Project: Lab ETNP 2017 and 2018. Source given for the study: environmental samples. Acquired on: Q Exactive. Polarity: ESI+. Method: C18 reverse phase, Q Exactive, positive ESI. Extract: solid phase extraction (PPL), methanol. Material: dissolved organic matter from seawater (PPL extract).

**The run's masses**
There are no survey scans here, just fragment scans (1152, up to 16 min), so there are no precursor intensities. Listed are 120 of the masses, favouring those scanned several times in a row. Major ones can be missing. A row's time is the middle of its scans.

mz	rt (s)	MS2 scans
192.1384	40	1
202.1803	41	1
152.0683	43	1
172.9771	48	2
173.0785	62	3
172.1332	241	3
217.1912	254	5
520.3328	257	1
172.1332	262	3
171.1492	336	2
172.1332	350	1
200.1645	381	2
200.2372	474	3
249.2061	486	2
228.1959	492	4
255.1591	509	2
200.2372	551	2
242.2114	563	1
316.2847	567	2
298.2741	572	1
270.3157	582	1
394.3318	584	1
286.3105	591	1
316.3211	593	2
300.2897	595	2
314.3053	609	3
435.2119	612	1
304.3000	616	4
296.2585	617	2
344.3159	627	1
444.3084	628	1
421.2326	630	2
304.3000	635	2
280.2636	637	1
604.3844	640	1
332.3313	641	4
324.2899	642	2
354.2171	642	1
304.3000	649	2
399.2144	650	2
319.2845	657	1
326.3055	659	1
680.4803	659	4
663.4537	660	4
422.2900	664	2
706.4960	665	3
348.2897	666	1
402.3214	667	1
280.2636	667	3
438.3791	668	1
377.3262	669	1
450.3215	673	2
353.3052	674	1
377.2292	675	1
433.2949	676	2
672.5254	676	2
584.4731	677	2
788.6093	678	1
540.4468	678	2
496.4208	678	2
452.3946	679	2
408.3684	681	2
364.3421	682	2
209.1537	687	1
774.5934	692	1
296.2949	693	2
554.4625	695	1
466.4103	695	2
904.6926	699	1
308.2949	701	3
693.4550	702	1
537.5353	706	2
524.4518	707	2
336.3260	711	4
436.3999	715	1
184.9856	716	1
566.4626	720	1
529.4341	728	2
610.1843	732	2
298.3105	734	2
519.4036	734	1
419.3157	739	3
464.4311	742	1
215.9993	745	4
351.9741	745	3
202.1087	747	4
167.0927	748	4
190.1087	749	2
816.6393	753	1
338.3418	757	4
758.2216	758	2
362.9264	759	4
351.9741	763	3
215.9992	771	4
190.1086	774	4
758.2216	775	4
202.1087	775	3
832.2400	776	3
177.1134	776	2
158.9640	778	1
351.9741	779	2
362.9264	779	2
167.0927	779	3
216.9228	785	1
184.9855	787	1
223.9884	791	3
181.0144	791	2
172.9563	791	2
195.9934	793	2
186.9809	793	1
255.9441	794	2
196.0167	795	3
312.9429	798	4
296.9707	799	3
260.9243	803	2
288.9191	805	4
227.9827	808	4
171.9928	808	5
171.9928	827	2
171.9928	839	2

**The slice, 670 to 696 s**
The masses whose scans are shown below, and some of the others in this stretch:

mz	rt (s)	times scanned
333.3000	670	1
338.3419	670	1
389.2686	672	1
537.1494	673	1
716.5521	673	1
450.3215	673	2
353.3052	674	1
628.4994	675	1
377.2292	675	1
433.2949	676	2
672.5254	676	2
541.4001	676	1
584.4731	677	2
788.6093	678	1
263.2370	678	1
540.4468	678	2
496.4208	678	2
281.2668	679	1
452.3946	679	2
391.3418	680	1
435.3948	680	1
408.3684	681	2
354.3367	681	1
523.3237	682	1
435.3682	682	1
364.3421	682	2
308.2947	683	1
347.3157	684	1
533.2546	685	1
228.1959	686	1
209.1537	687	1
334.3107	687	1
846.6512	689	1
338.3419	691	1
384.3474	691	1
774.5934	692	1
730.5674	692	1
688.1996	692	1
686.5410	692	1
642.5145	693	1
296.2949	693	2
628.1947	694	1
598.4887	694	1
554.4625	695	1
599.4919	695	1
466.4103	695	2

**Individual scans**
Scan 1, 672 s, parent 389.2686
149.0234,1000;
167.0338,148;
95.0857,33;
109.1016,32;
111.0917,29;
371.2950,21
Composition C24H37O4+; not identified further. Estimated probability 0.99.
Assigned peaks: 167.0338: C8H7O4+ | 149.0234: C8H5O3+

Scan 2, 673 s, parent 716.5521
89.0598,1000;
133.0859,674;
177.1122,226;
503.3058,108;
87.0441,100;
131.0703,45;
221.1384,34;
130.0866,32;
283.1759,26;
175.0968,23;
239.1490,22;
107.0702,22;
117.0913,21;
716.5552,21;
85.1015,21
C36H78NO12+; most likely C36H74O12 as [M+NH4]+. No structure assigned. Estimated probability 0.77.
Assigned peaks: 716.5552: precursor | 503.3058: C22H47O12+ | 177.1122: C8H17O4+ | 133.0859: C6H13O3+ | 131.0703: C6H11O3+ | 89.0598: C4H9O2+ | 87.0441: C4H7O2+
Structure candidates for C36H74O12 [M+NH4]+, most likely first: CCCCCCCCCCCCCCOCCOCCOCCOCCOCCOCCOCCOCCOCCOCCOCCO: 0.46 | other: 0.54

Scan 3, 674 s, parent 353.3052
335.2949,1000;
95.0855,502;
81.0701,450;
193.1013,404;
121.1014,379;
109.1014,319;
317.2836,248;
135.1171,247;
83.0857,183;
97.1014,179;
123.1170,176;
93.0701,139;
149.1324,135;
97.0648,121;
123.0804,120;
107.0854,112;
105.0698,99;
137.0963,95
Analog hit: FA 20:2 | [M+H]+ | delta +44.0262 | +C2H4O. So [M+H]+ of C22H40O3. The formula is firmer than the structure.
Assigned peaks: 335.2949: C22H39O2+ (H2O lost) | 317.2836: C22H37O+ (2 H2O lost) | 149.1324: C11H17+ | 137.0963: C9H13O+ | 135.1171: C10H15+ | 123.1170: C9H15+ | 123.0804: C8H11O+ | 121.1014: C9H13+ | 109.1014: C8H13+ | 107.0854: C8H11+ | 105.0698: C8H9+ | 97.1014: C7H13+ | 97.0648: C6H9O+ | 95.0855: C7H11+ | 93.0701: C7H9+ | 83.0857: C6H11+ | 81.0701: C6H9+

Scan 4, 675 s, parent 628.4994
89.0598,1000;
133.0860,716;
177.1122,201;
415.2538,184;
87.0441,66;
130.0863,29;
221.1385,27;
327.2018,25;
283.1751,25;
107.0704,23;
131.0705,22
C32H70NO10+; most likely C32H66O10 as [M+NH4]+. No structure assigned. Estimated probability 0.94.
Assigned peaks: 415.2538: C18H39O10+ | 177.1122: C8H17O4+ | 133.0860: C6H13O3+ | 89.0598: C4H9O2+ | 87.0441: C4H7O2+
Structure candidates for C32H66O10 [M+NH4]+, most likely first: CCCCCCCCCCCCCCOCCOCCOCCOCCOCCOCCOCCOCCOCCO: 0.50 | other: 0.50

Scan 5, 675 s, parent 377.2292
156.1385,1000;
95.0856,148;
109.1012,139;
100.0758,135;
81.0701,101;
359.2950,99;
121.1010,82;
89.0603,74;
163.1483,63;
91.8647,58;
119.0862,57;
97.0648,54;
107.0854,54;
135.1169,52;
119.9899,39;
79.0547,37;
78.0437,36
Fragments with one fitting formula: 163.1483 C12H19+, 156.1385 C9H18NO+, 135.1169 C10H15+, 121.1010 C9H13+, 109.1012 C8H13+, 107.0854 C8H11+, 100.0758 C5H10NO+, 97.0648 C6H9O+, 95.0856 C7H11+, 81.0701 C6H9+. Formula candidates: C17H33N2O7+ 0.10.

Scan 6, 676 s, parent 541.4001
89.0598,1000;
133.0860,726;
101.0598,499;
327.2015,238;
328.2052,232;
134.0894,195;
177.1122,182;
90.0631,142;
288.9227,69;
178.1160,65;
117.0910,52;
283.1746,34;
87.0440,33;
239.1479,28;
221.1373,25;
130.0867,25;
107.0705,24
Best ion formula, uncertain: C33H53N2O4+. This ion alone may not settle the call. Estimated probability 0.75.
Assigned peaks: 117.0910: C6H13O2+ | 101.0598: C5H9O2+

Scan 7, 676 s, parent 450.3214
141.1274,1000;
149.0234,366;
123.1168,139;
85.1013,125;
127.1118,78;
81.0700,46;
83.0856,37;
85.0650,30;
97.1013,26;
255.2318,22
Composition C26H44NO5+; not identified further. Estimated probability 0.97.
Assigned peaks: 149.0234: C8H5O3+ | 141.1274: C9H17O+ | 127.1118: C8H15O+ | 123.1168: C9H15+ | 85.1013: C6H13+ | 81.0700: C6H9+

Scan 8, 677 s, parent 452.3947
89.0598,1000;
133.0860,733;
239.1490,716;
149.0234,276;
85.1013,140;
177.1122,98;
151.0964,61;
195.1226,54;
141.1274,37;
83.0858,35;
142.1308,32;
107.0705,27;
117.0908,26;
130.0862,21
Likely CCCCCCCCCCCCCCOCCOCCOCCOCCOCCO or a close isomer (C24H50O6, [M+NH4]+). Estimated probability 0.73.
Assigned peaks: 239.1490: C10H23O6+ | 195.1226: C8H19O5+ | 151.0964: C6H15O4+ | 85.1013: C6H13+

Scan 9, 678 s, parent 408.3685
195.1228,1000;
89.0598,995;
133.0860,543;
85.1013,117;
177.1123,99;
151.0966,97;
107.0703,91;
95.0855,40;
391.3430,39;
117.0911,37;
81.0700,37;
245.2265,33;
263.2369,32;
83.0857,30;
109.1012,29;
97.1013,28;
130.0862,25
Tentatively 2-[2-[2-(2-tetradecoxyethoxy)ethoxy]ethoxy]ethanol, CCCCCCCCCCCCCCOCCOCCOCCOCCO or a related isomer (C22H46O5, [M+NH4]+). Estimated probability 0.63. Class: Organooxygen compounds.
Assigned peaks: 195.1228: C8H19O5+ | 151.0966: C6H15O4+ | 107.0703: C4H11O3+ | 85.1013: C6H13+

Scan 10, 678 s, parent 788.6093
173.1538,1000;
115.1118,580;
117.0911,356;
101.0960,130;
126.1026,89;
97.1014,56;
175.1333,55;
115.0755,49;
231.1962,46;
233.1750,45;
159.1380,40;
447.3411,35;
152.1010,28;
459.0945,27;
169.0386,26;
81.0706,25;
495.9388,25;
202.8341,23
C40H86NO13+; most likely C40H82O13 as [M+NH4]+. No structure assigned. Estimated probability 0.88.
Assigned peaks: 233.1750: C12H25O4+ | 231.1962: C13H27O3+ | 175.1333: C9H19O3+ | 173.1538: C10H21O2+ | 117.0911: C6H13O2+ | 115.1118: C7H15O+ | 115.0755: C6H11O2+ | 101.0960: C6H13O+ | 97.1014: C7H13+
Structure candidates for C40H82O13 [M+NH4]+, most likely first: CCCCOCC(C)OCC(C)OCC(C)OCC(C)OCC(C)OCC(C)OCC(C)OCC(C)OCC(C)OCC(C)OCC(C)OCC(C)O: 0.49 | CCCCOC(C)COC(C)COC(C)COC(C)COC(C)COC(C)COC(C)COC(C)COC(C)COC(C)COC(C)COC(C)CO: 0.15 | other: 0.36

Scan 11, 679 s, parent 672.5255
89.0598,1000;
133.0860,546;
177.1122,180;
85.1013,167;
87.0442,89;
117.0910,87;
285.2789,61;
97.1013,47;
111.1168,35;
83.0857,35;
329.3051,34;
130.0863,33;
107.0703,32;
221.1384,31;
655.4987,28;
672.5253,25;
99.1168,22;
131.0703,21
C34H74NO11+; most likely C34H70O11 as [M+NH4]+. No structure assigned. Estimated probability 0.89. Class: Organooxygen compounds.
Assigned peaks: 672.5253: precursor | 285.2789: C18H37O2+ | 177.1122: C8H17O4+ | 133.0860: C6H13O3+ | 117.0910: C6H13O2+ | 97.1013: C7H13+ | 89.0598: C4H9O2+ | 87.0442: C4H7O2+ | 85.1013: C6H13+
Structure candidates for C34H70O11 [M+NH4]+, most likely first: CCCCCCCCCCCCCCOCCOCCOCCOCCOCCOCCOCCOCCOCCOCCO: 0.28 | CCCCCCCCCCCCC(C)OCCOCCOCCOCCOCCOCCOCCOCCOCCOCCO (in silico): 0.05 | other: 0.67

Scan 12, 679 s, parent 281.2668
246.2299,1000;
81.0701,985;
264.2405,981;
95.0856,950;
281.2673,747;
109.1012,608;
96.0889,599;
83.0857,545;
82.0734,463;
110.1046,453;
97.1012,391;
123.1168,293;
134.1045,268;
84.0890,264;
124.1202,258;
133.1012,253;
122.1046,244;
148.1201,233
Composition C18H34NO+; not identified further. What was isolated is the M+1 isotope of that ion.

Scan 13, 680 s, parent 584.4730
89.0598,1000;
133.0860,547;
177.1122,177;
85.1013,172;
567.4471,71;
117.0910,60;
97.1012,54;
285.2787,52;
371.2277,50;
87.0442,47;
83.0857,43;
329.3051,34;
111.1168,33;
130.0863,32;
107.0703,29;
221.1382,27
Tentatively CCCCCCCCCCCCCCOCCOCCOCCOCCOCCOCCOCCOCCO or a related isomer (C30H62O9, [M+NH4]+). Estimated probability 0.65.
Assigned peaks: 567.4471: C30H63O9+ (NH3 lost) | 371.2277: C16H35O9+ | 285.2787: C18H37O2+ | 177.1122: C8H17O4+ | 133.0860: C6H13O3+ | 117.0910: C6H13O2+ | 97.1012: C7H13+ | 89.0598: C4H9O2+ | 87.0442: C4H7O2+ | 85.1013: C6H13+ | 83.0857: C6H11+

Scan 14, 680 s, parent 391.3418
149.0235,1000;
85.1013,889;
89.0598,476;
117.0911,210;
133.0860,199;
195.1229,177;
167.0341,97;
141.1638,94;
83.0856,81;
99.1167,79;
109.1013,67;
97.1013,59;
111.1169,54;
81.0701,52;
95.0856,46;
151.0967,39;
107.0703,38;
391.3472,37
Elutes with scan 9, and the two masses fit one molecule, C22H46O5, as [M+NH4]+ there and [M+H]+ here. So this ion is probably C22H47O5+.
Assigned peaks: 195.1229: C8H19O5+ (C14H28 lost) | 141.1638: C10H21+ | 117.0911: C6H13O2+ | 111.1169: C8H15+ | 109.1013: C8H13+ | 99.1167: C7H15+ | 97.1013: C7H13+ | 95.0856: C7H11+ | 85.1013: C6H13+ | 83.0856: C6H11+ | 81.0701: C6H9+
Structure candidates for C22H46O5 [M+H]+, most likely first: 2-[2-[2-(2-tetradecoxyethoxy)ethoxy]ethoxy]ethanol, CCCCCCCCCCCCCCOCCOCCOCCOCCO: 0.08 | CCCCCCCCCCOCC(C)OCC(C)OCC(C)OCC(C)O: 0.04 | other: 0.88

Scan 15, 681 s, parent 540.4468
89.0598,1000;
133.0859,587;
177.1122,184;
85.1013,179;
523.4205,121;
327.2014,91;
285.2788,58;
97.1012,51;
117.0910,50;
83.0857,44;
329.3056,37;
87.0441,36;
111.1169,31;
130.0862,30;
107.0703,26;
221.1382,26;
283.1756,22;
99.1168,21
Tentatively CCCCCCCCCCCCCCOCCOCCOCCOCCOCCOCCOCCO or a related isomer (C28H58O8, [M+NH4]+). Estimated probability 0.53.
Assigned peaks: 523.4205: C28H59O8+ (NH3 lost) | 327.2014: C14H31O8+ | 285.2788: C18H37O2+ | 117.0910: C6H13O2+ | 97.1012: C7H13+ | 85.1013: C6H13+ | 83.0857: C6H11+

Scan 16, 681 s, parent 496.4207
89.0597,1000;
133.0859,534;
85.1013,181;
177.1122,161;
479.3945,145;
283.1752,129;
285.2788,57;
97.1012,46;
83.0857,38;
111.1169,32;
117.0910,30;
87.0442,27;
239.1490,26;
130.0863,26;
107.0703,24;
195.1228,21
Tentatively 3,6,9,12,15,18-Hexaoxadotriacontan-1-ol, CCCCCCCCCCCCCCOCCOCCOCCOCCOCCOCCO or a related isomer (C26H54O7, [M+NH4]+). Estimated probability 0.59.
Assigned peaks: 479.3945: C26H55O7+ (NH3 lost) | 283.1752: C12H27O7+ | 97.1012: C7H13+ | 85.1013: C6H13+

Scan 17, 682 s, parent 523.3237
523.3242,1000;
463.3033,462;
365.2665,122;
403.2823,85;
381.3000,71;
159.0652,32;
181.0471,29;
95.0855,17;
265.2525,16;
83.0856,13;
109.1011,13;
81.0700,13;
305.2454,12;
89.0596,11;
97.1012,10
C27H48NaO8+; most likely C27H48O8 as [M+Na]+. No structure assigned. Estimated probability 1.00.
Assigned peaks: 523.3242: precursor | 463.3033: C25H44NaO6+ (C2H4O2 lost) | 403.2823: C23H40NaO4+ (C4H8O4 lost) | 381.3000: C23H41O4+ (C4H7NaO4 lost) | 365.2665: C20H38NaO4+ (C7H10O4 lost) | 181.0471: C7H10NaO4+ | 159.0652: C7H11O4+

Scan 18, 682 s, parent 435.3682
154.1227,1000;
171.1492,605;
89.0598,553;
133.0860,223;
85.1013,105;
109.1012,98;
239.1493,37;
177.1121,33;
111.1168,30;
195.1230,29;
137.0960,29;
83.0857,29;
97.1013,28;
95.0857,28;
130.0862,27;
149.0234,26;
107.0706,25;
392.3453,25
Comes out with scan 8, and together they fit one molecule, C24H50O6, as [M+NH4]+ there and [M+H]+ here. So this ion is probably C24H51O6+.

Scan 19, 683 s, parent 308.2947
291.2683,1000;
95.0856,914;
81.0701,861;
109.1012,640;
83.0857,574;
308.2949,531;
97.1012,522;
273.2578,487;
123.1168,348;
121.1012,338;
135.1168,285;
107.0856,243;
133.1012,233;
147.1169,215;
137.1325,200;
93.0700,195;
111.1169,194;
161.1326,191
A weak lead: FA 20:2 amide, C20H37NO, [M+H]+. Estimated probability 0.50.
Assigned peaks: 308.2949: precursor | 291.2683: C20H35O+ (NH3 lost) | 273.2578: C20H33+ (H2O + NH3 lost) | 161.1326: C12H17+ | 147.1169: C11H15+ | 137.1325: C10H17+ (C10H21NO lost) | 135.1168: C10H15+ (C10H23NO lost) | 133.1012: C10H13+ | 123.1168: C9H15+ (C11H23NO lost) | 121.1012: C9H13+ (C11H25NO lost) | 111.1169: C8H15+ (C12H23NO lost) | 109.1012: C8H13+ (C12H25NO lost) | 107.0856: C8H11+ | 97.1012: C7H13+ | 95.0856: C7H11+ | 93.0700: C7H9+ | 83.0857: C6H11+ | 81.0701: C6H9+

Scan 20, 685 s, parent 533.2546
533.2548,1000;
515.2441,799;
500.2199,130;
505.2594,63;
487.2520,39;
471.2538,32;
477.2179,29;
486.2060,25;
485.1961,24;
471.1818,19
C33H33N4O3+; most likely C33H32N4O3 as [M+H]+. No structure assigned. Estimated probability 0.81.
Assigned peaks: 533.2548: precursor | 515.2441: C33H31N4O2+ (H2O lost) | 505.2594: C32H33N4O2+ (CO lost) | 500.2199: C32H28N4O2+•

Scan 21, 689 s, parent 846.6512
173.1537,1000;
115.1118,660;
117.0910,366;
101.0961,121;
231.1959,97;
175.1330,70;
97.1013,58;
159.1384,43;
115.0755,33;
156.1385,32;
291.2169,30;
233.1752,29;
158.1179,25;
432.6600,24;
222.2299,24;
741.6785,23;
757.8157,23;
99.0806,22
C43H92NO14+; most likely C43H88O14 as [M+NH4]+. No structure assigned. Estimated probability 0.84.
Assigned peaks: 231.1959: C13H27O3+ | 175.1330: C9H19O3+ | 173.1537: C10H21O2+ | 159.1384: C9H19O2+ | 117.0910: C6H13O2+ | 115.1118: C7H15O+ | 101.0961: C6H13O+ | 97.1013: C7H13+
Structure candidates for C43H88O14 [M+NH4]+, most likely first: CCCCOCC(C)OCC(C)OCC(C)OCC(C)OCC(C)OCC(C)OCC(C)OCC(C)OCC(C)OCC(C)OCC(C)OCC(C)OCC(C)O (in silico): 0.17 | CCCCOC(C)COC(C)COC(C)COC(C)COC(C)COC(C)COC(C)COC(C)COC(C)COC(C)COC(C)COC(C)COC(C)CO: 0.09 | other: 0.74

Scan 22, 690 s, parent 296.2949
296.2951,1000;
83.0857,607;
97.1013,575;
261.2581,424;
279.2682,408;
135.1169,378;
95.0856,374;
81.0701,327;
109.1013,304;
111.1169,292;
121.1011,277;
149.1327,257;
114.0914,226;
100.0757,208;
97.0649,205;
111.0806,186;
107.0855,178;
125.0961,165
A weak lead: FA 19:1 amide, C19H37NO, [M+H]+. Estimated probability 0.60.
Assigned peaks: 296.2951: precursor | 279.2682: C19H35O+ (NH3 lost) | 261.2581: C19H33+ (H2O + NH3 lost) | 149.1327: C11H17+ | 135.1169: C10H15+ | 125.0961: C8H13O+ (C11H25N lost) | 121.1011: C9H13+ | 114.0914: C6H12NO+ (C13H26 lost) | 111.1169: C8H15+ (C11H23NO lost) | 111.0806: C7H11O+ (C12H27N lost) | 109.1013: C8H13+ (C11H25NO lost) | 107.0855: C8H11+ | 100.0757: C5H10NO+ (C14H28 lost) | 97.1013: C7H13+ (C12H25NO lost) | 97.0649: C6H9O+ (C13H29N lost) | 95.0856: C7H11+ | 83.0857: C6H11+ | 81.0701: C6H9+

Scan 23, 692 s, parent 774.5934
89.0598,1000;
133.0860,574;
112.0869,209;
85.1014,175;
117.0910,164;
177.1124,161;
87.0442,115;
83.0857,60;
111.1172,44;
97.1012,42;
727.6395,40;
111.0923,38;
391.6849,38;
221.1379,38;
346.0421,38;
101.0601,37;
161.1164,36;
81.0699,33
C39H84NO13+; most likely C39H80O13 as [M+NH4]+. No structure assigned. Estimated probability 0.96.
Assigned peaks: 177.1124: C8H17O4+ | 133.0860: C6H13O3+ | 117.0910: C6H13O2+ | 111.1172: C8H15+ | 97.1012: C7H13+ | 89.0598: C4H9O2+ | 87.0442: C4H7O2+ | 85.1014: C6H13+ | 83.0857: C6H11+
Structure candidates for C39H80O13 [M+NH4]+, most likely first: CCCCCCCCCCCCCCCOCCOCCOCCOCCOCCOCCOCCOCCOCCOCCOCCOCCO: 0.49 | other: 0.51

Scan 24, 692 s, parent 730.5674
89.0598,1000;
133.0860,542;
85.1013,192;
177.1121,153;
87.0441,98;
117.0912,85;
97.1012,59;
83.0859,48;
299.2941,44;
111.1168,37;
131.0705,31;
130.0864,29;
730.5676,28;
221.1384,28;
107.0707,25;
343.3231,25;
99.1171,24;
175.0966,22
Tentatively CCCCCCCCCCCCCCCOCCOCCOCCOCCOCCOCCOCCOCCOCCOCCOCCO or a related isomer (C37H76O12, [M+NH4]+). Estimated probability 0.52.
Assigned peaks: 730.5676: precursor | 299.2941: C19H39O2+ | 177.1121: C8H17O4+ | 133.0860: C6H13O3+ | 117.0912: C6H13O2+ | 97.1012: C7H13+ | 89.0598: C4H9O2+ | 87.0441: C4H7O2+ | 85.1013: C6H13+ | 83.0859: C6H11+
Structure candidates for C37H76O12 [M+NH4]+, most likely first: CCCCCCCCCCCCCCCOCCOCCOCCOCCOCCOCCOCCOCCOCCOCCOCCO: 0.41 | other: 0.59

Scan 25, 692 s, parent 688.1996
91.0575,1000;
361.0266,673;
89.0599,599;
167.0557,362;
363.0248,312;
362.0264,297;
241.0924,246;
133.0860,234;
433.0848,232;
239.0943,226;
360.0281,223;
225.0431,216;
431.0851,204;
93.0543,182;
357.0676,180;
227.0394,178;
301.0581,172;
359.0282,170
Fragments with one fitting formula: 133.0860 C6H13O3+, 93.0543 C3H9O3+, 89.0599 C4H9O2+.

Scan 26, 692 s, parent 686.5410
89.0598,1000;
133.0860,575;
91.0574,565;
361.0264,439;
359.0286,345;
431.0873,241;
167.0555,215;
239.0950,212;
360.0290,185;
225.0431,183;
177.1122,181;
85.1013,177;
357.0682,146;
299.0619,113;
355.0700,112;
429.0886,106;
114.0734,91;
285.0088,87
Composition C35H76NO11+; not identified further. This scan alone may not settle the call.

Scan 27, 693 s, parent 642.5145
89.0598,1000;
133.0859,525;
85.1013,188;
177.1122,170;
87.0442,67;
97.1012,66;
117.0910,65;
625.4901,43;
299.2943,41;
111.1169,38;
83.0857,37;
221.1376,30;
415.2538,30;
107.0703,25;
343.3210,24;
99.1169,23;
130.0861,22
Tentatively CCCCCCCCCCCCCCCOCCOCCOCCOCCOCCOCCOCCOCCOCCO or a related isomer (C33H68O10, [M+NH4]+). Estimated probability 0.51.
Assigned peaks: 625.4901: C33H69O10+ (NH3 lost) | 299.2943: C19H39O2+ | 177.1122: C8H17O4+ | 133.0859: C6H13O3+ | 117.0910: C6H13O2+ | 97.1012: C7H13+ | 89.0598: C4H9O2+ | 87.0442: C4H7O2+ | 85.1013: C6H13+

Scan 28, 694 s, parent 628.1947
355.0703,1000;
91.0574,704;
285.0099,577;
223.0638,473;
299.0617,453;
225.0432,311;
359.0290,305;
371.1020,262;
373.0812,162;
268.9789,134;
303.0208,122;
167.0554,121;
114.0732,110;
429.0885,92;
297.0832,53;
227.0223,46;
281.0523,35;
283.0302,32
Reads as siloxane background ion. Estimated probability 0.95.

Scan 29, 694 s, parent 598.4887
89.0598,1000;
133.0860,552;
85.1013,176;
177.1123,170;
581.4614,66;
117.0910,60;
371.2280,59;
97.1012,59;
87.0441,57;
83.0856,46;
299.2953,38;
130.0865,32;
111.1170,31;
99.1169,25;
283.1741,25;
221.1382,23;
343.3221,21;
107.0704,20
Tentatively CCCCCCCCCCCCCCCOCCOCCOCCOCCOCCOCCOCCOCCO or a related isomer (C31H64O9, [M+NH4]+). Estimated probability 0.68.
Assigned peaks: 581.4614: C31H65O9+ (NH3 lost) | 371.2280: C16H35O9+ | 117.0910: C6H13O2+ | 97.1012: C7H13+ | 87.0441: C4H7O2+ | 85.1013: C6H13+ | 83.0856: C6H11+

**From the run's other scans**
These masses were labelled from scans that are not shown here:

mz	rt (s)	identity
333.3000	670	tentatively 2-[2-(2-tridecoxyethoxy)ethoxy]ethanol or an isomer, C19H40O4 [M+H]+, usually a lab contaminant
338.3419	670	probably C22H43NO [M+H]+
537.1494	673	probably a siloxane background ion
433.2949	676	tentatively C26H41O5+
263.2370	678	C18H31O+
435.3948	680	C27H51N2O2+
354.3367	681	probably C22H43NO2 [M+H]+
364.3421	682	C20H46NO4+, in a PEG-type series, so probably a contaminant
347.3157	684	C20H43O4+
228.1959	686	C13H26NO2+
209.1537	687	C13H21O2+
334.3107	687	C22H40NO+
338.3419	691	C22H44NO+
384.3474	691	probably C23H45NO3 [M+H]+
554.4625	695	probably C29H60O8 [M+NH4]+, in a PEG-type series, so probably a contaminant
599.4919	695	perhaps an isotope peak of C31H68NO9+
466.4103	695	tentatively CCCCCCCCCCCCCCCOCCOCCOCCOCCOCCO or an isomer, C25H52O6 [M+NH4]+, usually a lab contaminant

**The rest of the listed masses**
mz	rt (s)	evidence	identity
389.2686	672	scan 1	C24H37O4+
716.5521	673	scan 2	probably C36H74O12 [M+NH4]+, in a PEG-type series, so probably a contaminant
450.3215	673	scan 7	C26H44NO5+
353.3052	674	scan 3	probably C22H40O3 [M+H]+
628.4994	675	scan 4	probably C32H66O10 [M+NH4]+, in a PEG-type series, so probably a contaminant
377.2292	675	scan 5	not assigned
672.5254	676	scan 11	probably C34H70O11 [M+NH4]+, in a PEG-type series, so probably a contaminant
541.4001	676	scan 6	tentatively C33H53N2O4+
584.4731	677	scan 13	tentatively CCCCCCCCCCCCCCOCCOCCOCCOCCOCCOCCOCCOCCO or an isomer, C30H62O9 [M+NH4]+, usually a lab contaminant
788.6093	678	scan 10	probably C40H82O13 [M+NH4]+
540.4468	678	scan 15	tentatively CCCCCCCCCCCCCCOCCOCCOCCOCCOCCOCCOCCO or an isomer, C28H58O8 [M+NH4]+, usually a lab contaminant
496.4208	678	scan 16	tentatively 3,6,9,12,15,18-Hexaoxadotriacontan-1-ol or an isomer, C26H54O7 [M+NH4]+, usually a lab contaminant
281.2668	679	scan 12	perhaps an isotope peak of C18H34NO+
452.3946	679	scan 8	likely CCCCCCCCCCCCCCOCCOCCOCCOCCOCCO or an isomer, C24H50O6 [M+NH4]+, usually a lab contaminant
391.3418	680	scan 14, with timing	probably [M+H]+ of the molecule that gives 408.3684 (C22H46O5), usually a lab contaminant
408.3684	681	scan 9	tentatively 2-[2-[2-(2-tetradecoxyethoxy)ethoxy]ethoxy]ethanol or an isomer, C22H46O5 [M+NH4]+, usually a lab contaminant
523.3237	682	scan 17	probably C27H48O8 [M+Na]+
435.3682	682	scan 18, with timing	probably [M+H]+ of the molecule that gives 452.3946 (likely CCCCCCCCCCCCCCOCCOCCOCCOCCOCCO or an isomer), usually a lab contaminant
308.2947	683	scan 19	tentatively FA 20:2 amide, C20H37NO [M+H]+
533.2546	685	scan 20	probably C33H32N4O3 [M+H]+
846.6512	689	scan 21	probably C43H88O14 [M+NH4]+
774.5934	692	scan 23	probably C39H80O13 [M+NH4]+, in a PEG-type series, so probably a contaminant
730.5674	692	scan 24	tentatively CCCCCCCCCCCCCCCOCCOCCOCCOCCOCCOCCOCCOCCOCCOCCOCCO or an isomer, C37H76O12 [M+NH4]+, usually a lab contaminant
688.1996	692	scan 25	not assigned
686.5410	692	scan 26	probably C35H76NO11+, in a PEG-type series, so probably a contaminant
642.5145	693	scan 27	tentatively CCCCCCCCCCCCCCCOCCOCCOCCOCCOCCOCCOCCOCCOCCO or an isomer, C33H68O10 [M+NH4]+, usually a lab contaminant
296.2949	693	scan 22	tentatively FA 19:1 amide, C19H37NO [M+H]+, usually a lab contaminant
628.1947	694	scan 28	probably a siloxane background ion
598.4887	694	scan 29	tentatively CCCCCCCCCCCCCCCOCCOCCOCCOCCOCCOCCOCCOCCO or an isomer, C31H64O9 [M+NH4]+, usually a lab contaminant

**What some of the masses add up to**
- At 679 s, 2 masses probably come from one molecule, likely CCCCCCCCCCCCCCOCCOCCOCCOCCOCCO or an isomer (C24H50O6), usually a lab contaminant: 452.3946 [M+NH4]+ and 435.3682 [M+H]+.
- At 681 s, 2 masses probably come from one molecule, tentatively 2-[2-[2-(2-tetradecoxyethoxy)ethoxy]ethoxy]ethanol or an isomer (C22H46O5), usually a lab contaminant: 408.3684 [M+NH4]+ and 391.3418 [M+H]+.